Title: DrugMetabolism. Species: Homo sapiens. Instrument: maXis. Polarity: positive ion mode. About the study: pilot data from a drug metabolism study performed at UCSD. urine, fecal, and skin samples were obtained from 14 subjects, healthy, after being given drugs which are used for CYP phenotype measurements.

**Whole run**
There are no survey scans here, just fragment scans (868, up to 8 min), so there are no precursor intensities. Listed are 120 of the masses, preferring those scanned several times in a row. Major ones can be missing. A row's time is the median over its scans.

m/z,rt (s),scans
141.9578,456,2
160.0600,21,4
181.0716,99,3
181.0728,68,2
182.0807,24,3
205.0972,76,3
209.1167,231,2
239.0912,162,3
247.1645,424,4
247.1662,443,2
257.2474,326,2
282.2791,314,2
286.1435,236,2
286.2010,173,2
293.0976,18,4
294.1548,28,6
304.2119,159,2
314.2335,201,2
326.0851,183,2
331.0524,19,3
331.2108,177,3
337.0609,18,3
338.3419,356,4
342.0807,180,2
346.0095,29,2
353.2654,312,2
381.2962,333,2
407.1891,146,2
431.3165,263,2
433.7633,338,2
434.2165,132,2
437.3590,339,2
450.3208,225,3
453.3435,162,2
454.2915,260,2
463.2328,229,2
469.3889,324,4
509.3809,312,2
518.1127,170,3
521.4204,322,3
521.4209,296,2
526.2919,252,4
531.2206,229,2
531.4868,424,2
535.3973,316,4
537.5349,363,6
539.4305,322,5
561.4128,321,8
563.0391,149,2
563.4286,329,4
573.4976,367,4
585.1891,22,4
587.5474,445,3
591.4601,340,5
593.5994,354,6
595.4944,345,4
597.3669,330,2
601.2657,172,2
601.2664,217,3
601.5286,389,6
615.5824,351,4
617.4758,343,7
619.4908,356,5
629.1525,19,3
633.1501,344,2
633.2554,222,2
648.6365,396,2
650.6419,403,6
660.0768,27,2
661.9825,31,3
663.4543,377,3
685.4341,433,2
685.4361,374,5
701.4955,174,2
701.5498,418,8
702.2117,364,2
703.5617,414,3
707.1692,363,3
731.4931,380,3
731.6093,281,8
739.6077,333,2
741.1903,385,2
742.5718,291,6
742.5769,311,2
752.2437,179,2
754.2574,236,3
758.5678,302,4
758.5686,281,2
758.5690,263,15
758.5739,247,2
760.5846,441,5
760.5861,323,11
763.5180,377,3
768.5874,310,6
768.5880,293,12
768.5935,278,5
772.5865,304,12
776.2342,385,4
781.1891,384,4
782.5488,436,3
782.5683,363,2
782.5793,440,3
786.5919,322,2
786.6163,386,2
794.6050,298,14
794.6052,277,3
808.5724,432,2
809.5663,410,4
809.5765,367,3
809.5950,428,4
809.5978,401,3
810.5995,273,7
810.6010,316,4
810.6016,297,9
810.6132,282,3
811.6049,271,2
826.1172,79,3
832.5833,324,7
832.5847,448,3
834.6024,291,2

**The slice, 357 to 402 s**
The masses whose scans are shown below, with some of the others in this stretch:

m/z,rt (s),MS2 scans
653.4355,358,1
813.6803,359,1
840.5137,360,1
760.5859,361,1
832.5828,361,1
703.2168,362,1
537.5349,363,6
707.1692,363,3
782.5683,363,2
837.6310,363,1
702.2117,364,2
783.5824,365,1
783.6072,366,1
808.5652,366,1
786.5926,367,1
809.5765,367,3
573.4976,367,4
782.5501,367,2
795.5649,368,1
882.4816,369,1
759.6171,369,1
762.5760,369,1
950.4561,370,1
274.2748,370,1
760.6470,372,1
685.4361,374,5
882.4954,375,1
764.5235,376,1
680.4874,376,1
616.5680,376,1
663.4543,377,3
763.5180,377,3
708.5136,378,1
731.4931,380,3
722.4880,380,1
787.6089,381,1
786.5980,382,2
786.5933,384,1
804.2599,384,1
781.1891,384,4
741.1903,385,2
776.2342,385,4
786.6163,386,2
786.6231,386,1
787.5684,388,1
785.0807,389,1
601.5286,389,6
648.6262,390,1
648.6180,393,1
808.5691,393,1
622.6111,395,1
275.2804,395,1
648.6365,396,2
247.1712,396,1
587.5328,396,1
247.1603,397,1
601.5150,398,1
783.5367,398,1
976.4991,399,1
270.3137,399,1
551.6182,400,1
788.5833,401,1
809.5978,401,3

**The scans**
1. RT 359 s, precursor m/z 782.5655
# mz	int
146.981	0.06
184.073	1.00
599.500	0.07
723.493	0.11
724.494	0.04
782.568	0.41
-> The ion is C42H82NNaO8P+. (p = 0.97).
Peak assignments: 782.568: C42H82NNaO8P+ (precursor); 723.493: C39H73NaO8P+ (C3H9N lost); 146.981: C2H5NaO4P+

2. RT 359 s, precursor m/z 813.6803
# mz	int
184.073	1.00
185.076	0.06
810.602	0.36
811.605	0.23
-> Level 3: SM 42:2;O2 | C47H93N2O6P | [M+H]+. Sum composition; the individual chains are not resolved.
Peak assignments: 184.073: C5H15NO4P+

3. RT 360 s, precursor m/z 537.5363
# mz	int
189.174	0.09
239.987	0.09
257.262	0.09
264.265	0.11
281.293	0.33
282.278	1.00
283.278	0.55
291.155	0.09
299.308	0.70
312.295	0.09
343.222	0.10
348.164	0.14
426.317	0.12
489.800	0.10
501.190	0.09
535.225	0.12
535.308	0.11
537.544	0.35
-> Best ion formula, uncertain: C34H69N2O2+.

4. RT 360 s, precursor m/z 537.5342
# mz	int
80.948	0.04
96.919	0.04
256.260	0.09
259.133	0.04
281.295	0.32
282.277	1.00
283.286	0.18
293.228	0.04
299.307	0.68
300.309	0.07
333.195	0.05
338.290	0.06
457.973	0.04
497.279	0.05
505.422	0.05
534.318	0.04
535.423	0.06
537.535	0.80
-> Tentatively N-[2-(hexadecanoylamino)ethyl]hexadecanamide, CCCCCCCCCCCCCCCC(=O)NCCNC(=O)CCCCCCCCCCCCCCC or a related isomer (C34H68N2O2, [M+H]+). (p = 0.64). Likely class: Fatty Acyls.
Peak assignments: 537.535: C34H69N2O2+ (precursor); 299.307: C18H39N2O+; 282.277: C18H36NO+; 281.295: C18H37N2+; 256.260: C16H34NO+

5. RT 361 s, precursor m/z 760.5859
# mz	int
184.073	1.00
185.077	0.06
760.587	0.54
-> C42H83NO8P+; most likely C42H82NO8P as [M+H]+. No structure assigned. (p = 0.96)

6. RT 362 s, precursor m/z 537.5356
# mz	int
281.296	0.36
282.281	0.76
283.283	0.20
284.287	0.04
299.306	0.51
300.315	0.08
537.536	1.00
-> Tentatively N-[2-(hexadecanoylamino)ethyl]hexadecanamide, CCCCCCCCCCCCCCCC(=O)NCCNC(=O)CCCCCCCCCCCCCCC or a related isomer (C34H68N2O2, [M+H]+). (p = 0.64). Likely class: Fatty Acyls.
Peak assignments: 537.536: C34H69N2O2+ (precursor); 299.306: C18H39N2O+; 282.281: C18H36NO+; 281.296: C18H37N2+

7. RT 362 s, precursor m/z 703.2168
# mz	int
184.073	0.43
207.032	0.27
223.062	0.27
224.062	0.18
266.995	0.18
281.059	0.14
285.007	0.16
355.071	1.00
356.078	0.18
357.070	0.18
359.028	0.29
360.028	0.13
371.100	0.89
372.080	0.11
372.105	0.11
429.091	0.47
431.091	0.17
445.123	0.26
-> Reads as siloxane background ion. A better scan would help confirm this. (p = 0.93)

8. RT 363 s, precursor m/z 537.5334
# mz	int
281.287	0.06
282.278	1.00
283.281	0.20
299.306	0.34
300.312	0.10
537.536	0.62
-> Tentatively N-[2-(hexadecanoylamino)ethyl]hexadecanamide, CCCCCCCCCCCCCCCC(=O)NCCNC(=O)CCCCCCCCCCCCCCC or a related isomer (C34H68N2O2, [M+H]+). (p = 0.66).
Peak assignments: 537.536: C34H69N2O2+ (precursor); 299.306: C18H39N2O+; 282.278: C18H36NO+

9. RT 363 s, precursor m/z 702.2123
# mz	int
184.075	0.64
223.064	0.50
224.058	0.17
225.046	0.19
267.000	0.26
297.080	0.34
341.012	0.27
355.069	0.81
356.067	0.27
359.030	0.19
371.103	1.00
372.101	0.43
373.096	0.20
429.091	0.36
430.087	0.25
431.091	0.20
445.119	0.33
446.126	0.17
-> Reads as siloxane background ion. A better scan would help confirm this. (p = 0.93)

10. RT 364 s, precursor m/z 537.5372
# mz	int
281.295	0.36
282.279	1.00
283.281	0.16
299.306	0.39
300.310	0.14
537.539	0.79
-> Tentatively N-[2-(hexadecanoylamino)ethyl]hexadecanamide, CCCCCCCCCCCCCCCC(=O)NCCNC(=O)CCCCCCCCCCCCCCC or a related isomer (C34H68N2O2, [M+H]+). (p = 0.67). Likely class: Fatty Acyls.
Peak assignments: 537.539: C34H69N2O2+ (precursor); 299.306: C18H39N2O+; 282.279: C18H36NO+; 281.295: C18H37N2+

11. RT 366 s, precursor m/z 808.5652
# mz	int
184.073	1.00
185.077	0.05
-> Tentatively CCCCCCCCCCCCCCCC(=O)OCC(COP(=O)([O-])OCC[N+](C)(C)C)OC(=O)CCCCCCCC1OOC(CCCCCCCC)O1 or a related isomer (C42H82NO11P, [M+H]+). (p = 0.68).
Peak assignments: 184.073: C5H15NO4P+

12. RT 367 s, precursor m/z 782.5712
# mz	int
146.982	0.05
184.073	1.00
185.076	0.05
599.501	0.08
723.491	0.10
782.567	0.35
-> Elutes with scan 5, and together they fit one molecule, C42H82NO8P, as [M+H]+ there and [M+Na]+ here. The ion is then C42H82NNaO8P+.
Peak assignments: 782.567: C42H82NNaO8P+ (precursor); 723.491: C39H73NaO8P+ (C3H9N lost); 146.982: C2H5NaO4P+

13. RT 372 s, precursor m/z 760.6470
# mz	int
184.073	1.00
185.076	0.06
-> Best ion formula, uncertain: C43H88N2O6P+. The selected precursor is its M+1 isotope peak. (p = 0.53)

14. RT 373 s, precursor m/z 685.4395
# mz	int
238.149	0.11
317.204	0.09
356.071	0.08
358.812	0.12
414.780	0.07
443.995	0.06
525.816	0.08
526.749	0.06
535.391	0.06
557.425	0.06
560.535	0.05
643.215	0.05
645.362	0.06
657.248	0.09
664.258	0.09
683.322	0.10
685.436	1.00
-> Best ion formula, uncertain: C42H63NaO4P+. Another ion of the same compound would help confirm this.

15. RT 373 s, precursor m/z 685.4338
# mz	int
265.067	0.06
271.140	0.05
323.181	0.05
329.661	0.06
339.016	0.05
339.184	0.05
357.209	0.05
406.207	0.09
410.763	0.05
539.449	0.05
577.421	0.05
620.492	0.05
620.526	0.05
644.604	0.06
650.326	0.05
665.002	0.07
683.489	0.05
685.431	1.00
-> The ion is C42H63NaO4P+. Another ion of the same compound would help confirm this.

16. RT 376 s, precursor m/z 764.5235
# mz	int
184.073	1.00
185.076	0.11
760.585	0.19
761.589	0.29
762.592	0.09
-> The ion is C43H75NO8P+. (p = 0.90). Likely class: Glycerophospholipids. A better scan would help confirm this.
Peak assignments: 184.073: C5H15NO4P+

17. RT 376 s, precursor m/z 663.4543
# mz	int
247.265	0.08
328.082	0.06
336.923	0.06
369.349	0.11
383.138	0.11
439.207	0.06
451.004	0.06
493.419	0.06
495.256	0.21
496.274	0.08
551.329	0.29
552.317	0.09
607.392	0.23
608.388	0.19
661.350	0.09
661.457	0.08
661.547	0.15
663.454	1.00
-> Tentatively Tris(2,4-di-tert-butylphenyl)phosphate, CC(C)(C)c1ccc(OP(=O)(Oc2ccc(C(C)(C)C)cc2C(C)(C)C)Oc2ccc(C(C)(C)C)cc2C(C)(C)C)c(C(C)(C)C)c1 or a related isomer (C42H63O4P, [M+H]+).

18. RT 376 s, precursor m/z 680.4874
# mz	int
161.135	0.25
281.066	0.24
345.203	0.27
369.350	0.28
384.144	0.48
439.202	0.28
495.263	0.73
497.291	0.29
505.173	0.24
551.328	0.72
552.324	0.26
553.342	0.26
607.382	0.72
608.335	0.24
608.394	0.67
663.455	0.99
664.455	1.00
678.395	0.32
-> Best ion formula, uncertain: C42H67NO4P+. A better scan would help confirm this. (p = 0.76).
Peak assignments: 663.455: C42H64O4P+ (NH3 lost); 607.382: C38H56O4P+ (C4H11N lost); 553.342: C34H50O4P+; 552.324: C33H47NO4P+; 551.328: C34H48O4P+; 495.263: C30H40O4P+; 439.202: C26H32O4P+; 369.350: C27H45+

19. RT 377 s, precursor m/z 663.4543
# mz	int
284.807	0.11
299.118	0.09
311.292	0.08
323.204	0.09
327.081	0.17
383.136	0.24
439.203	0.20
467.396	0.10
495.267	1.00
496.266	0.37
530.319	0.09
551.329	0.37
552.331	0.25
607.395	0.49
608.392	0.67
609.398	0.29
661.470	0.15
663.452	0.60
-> C42H63O4P, [M+H]+: Tris(2,4-di-tert-butylphenyl)phosphate or an isomer (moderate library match). CC(C)(C)c1ccc(OP(=O)(Oc2ccc(C(C)(C)C)cc2C(C)(C)C)Oc2ccc(C(C)(C)C)cc2C(C)(C)C)c(C(C)(C)C)c1.
Peak assignments: 663.452: C42H64O4P+ (precursor); 609.398: C38H58O4P+ (C4H6 lost); 551.329: C34H48O4P+; 495.267: C30H40O4P+; 439.203: C26H32O4P+; 383.136: C22H24O4P+

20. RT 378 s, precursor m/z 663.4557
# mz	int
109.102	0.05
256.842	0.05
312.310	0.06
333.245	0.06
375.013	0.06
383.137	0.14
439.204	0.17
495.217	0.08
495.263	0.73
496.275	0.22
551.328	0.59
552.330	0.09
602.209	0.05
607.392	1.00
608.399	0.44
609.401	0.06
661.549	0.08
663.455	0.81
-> Level 3: C42H63O4P | [M+H]+ | Tris(2,4-di-tert-butylphenyl)phosphate or isomer | CC(C)(C)c1ccc(OP(=O)(Oc2ccc(C(C)(C)C)cc2C(C)(C)C)Oc2ccc(C(C)(C)C)cc2C(C)(C)C)c(C(C)(C)C)c1. Belongs to Organic phosphoric acids and derivatives.
Peak assignments: 663.455: C42H64O4P+ (precursor); 607.392: C38H56O4P+ (C4H8 lost); 551.328: C34H48O4P+; 495.263: C30H40O4P+; 439.204: C26H32O4P+; 383.137: C22H24O4P+

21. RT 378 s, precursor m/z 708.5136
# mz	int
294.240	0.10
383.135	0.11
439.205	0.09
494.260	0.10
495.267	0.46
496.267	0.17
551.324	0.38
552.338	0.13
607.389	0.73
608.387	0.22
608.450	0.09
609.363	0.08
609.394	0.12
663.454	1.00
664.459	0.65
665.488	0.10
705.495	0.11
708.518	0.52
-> Best ion formula, uncertain: C37H75NO9P+. A better scan would help confirm this. (p = 0.68).
Peak assignments: 708.518: C37H75NO9P+ (precursor); 663.454: C35H68O9P+ (C2H7N lost); 608.387: C30H59NO9P+; 607.389: C31H60O9P+; 496.267: C22H43NO9P+; 495.267: C23H44O9P+; 439.205: C19H36O9P+; 294.240: C18H32NO2+

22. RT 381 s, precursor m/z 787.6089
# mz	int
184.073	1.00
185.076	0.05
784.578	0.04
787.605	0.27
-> Best ion formula, uncertain: C44H85NO8P+. The selected precursor is its M+1 isotope peak. (p = 0.70)

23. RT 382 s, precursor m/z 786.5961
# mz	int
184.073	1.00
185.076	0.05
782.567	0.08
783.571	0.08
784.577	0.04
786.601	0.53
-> Fragments are those of a phosphatidylcholine. Mass fits PC 36:2, C44H84NO8P, as [M+H]+.
Peak assignments: 786.601: C44H85NO8P+ (precursor); 184.073: C5H15NO4P+

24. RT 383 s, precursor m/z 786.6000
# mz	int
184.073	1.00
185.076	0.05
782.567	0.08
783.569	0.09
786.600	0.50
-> phosphatidylcholine; PC 36:2; C44H84NO8P; [M+H]+.
Peak assignments: 786.600: C44H85NO8P+ (precursor); 184.073: C5H15NO4P+

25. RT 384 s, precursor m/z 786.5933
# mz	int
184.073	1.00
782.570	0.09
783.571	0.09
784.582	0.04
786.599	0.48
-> The ion is C44H85NO8P+. A better scan would help confirm this. (p = 0.94).
Peak assignments: 786.599: C44H85NO8P+ (precursor); 184.073: C5H15NO4P+

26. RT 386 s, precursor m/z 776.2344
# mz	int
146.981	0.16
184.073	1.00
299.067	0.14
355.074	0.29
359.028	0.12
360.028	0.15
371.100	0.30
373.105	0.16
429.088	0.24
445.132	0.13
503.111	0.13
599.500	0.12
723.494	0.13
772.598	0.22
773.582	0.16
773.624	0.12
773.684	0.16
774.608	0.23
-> Reads as siloxane background ion. A better scan would help confirm this. (p = 0.93)

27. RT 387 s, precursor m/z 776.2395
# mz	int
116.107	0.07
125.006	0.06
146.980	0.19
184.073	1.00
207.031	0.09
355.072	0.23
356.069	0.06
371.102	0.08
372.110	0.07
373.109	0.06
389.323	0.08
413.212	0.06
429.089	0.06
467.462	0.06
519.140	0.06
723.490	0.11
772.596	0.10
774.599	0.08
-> Reads as siloxane background ion. A better scan would help confirm this. (p = 0.90)

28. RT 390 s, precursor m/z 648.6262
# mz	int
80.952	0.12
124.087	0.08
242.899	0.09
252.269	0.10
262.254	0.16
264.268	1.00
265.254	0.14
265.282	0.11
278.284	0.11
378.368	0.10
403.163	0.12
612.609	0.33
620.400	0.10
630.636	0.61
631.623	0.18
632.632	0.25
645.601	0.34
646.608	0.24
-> Best ion formula, uncertain: C42H82NO3+. (p = 0.75).
Peak assignments: 612.609: C42H78NO+ (2 H2O lost); 378.368: C25H48NO+; 278.284: C19H36N+; 265.254: C18H33O+; 264.268: C18H34N+; 262.254: C18H32N+; 252.269: C17H34N+

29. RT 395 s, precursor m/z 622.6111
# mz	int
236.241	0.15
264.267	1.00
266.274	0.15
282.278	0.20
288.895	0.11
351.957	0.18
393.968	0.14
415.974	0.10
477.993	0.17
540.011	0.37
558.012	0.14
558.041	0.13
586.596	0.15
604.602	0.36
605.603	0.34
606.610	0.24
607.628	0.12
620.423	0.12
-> [M+H]+ of Cer 18:1;O2/22:0, C40H79NO3 (rule-based lipid annotation).
Peak assignments: 604.602: C40H78NO2+ (H2O lost); 586.596: C40H76NO+ (2 H2O lost); 282.278: C18H36NO+; 264.267: C18H34N+

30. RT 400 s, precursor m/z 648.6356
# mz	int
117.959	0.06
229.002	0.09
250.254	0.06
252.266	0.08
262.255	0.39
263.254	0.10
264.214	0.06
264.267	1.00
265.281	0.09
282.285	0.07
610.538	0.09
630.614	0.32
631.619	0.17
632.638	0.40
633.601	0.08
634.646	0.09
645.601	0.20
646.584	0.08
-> Best ion formula, uncertain: C42H82NO3+. A better scan would help confirm this. (p = 0.67).
Peak assignments: 630.614: C42H80NO2+ (H2O lost); 264.267: C18H34N+; 252.266: C17H34N+; 250.254: C17H32N+

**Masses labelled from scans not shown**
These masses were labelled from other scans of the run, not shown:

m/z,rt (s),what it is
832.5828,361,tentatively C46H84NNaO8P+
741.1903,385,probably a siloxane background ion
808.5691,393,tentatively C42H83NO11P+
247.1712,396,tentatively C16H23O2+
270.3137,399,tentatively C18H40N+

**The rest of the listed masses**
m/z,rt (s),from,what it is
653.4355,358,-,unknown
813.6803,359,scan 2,"SM 42:2;O2, C47H93N2O6P [M+H]+"
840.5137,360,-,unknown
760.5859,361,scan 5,probably C42H82NO8P [M+H]+
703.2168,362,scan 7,probably a siloxane background ion
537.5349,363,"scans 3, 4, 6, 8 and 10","tentatively N-[2-(hexadecanoylamino)ethyl]hexadecanamide or an isomer, C34H68N2O2 [M+H]+, usually a lab contaminant"
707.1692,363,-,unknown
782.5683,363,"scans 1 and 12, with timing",probably [M+Na]+ of the molecule that gives 760.5859 (C42H82NO8P)
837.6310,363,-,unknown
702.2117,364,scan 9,probably a siloxane background ion
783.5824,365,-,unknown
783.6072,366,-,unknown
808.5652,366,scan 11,"tentatively CCCCCCCCCCCCCCCC(=O)OCC(COP(=O)([O-])OCC[N+](C)(C)C)OC(=O)CCCCCCCC1OOC(CCCCCCCC)O1 or an isomer, C42H82NO11P [M+H]+"
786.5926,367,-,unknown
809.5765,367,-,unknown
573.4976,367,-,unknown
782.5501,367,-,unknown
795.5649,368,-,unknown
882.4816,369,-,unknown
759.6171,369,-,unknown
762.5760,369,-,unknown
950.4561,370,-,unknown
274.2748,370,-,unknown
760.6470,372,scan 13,perhaps an isotope peak of C43H88N2O6P+
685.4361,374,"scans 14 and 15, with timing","probably [M+Na]+ of the molecule that gives 663.4543 (tentatively Tris(2,4-di-tert-butylphenyl)phosphate or an isomer), usually a lab contaminant"
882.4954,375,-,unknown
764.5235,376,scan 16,probably C43H75NO8P+
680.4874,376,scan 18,tentatively C42H67NO4P+
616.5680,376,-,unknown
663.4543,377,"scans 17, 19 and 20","tentatively Tris(2,4-di-tert-butylphenyl)phosphate or an isomer, C42H63O4P [M+H]+, usually a lab contaminant"
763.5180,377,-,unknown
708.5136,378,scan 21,tentatively C37H75NO9P+
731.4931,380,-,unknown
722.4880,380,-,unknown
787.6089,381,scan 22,perhaps an isotope peak of C44H85NO8P+
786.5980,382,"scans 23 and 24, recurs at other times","PC 36:2, C44H84NO8P [M+H]+ (perhaps background, or a peak's tail)"
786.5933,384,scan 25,probably C44H85NO8P+
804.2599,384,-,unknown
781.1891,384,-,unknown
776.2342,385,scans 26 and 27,probably a siloxane background ion
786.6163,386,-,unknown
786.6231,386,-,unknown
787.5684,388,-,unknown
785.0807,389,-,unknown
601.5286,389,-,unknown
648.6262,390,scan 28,tentatively C42H82NO3+
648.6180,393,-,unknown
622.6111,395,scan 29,"Cer 18:1;O2/22:0, C40H79NO3 [M+H]+"
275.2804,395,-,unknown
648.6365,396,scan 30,tentatively C42H82NO3+
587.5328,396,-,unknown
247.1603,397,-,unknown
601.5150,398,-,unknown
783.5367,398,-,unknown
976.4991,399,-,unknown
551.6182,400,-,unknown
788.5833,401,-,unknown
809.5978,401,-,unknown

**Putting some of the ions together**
- At 361 s, 2 masses probably come from one molecule, C42H82NO8P: 760.5859 [M+H]+ and 782.5683 [M+Na]+.
- At 377 s, 2 masses probably come from one molecule, tentatively Tris(2,4-di-tert-butylphenyl)phosphate or an isomer (C42H63O4P), usually a lab contaminant: 663.4543 [M+H]+ and 685.4361 [M+Na]+.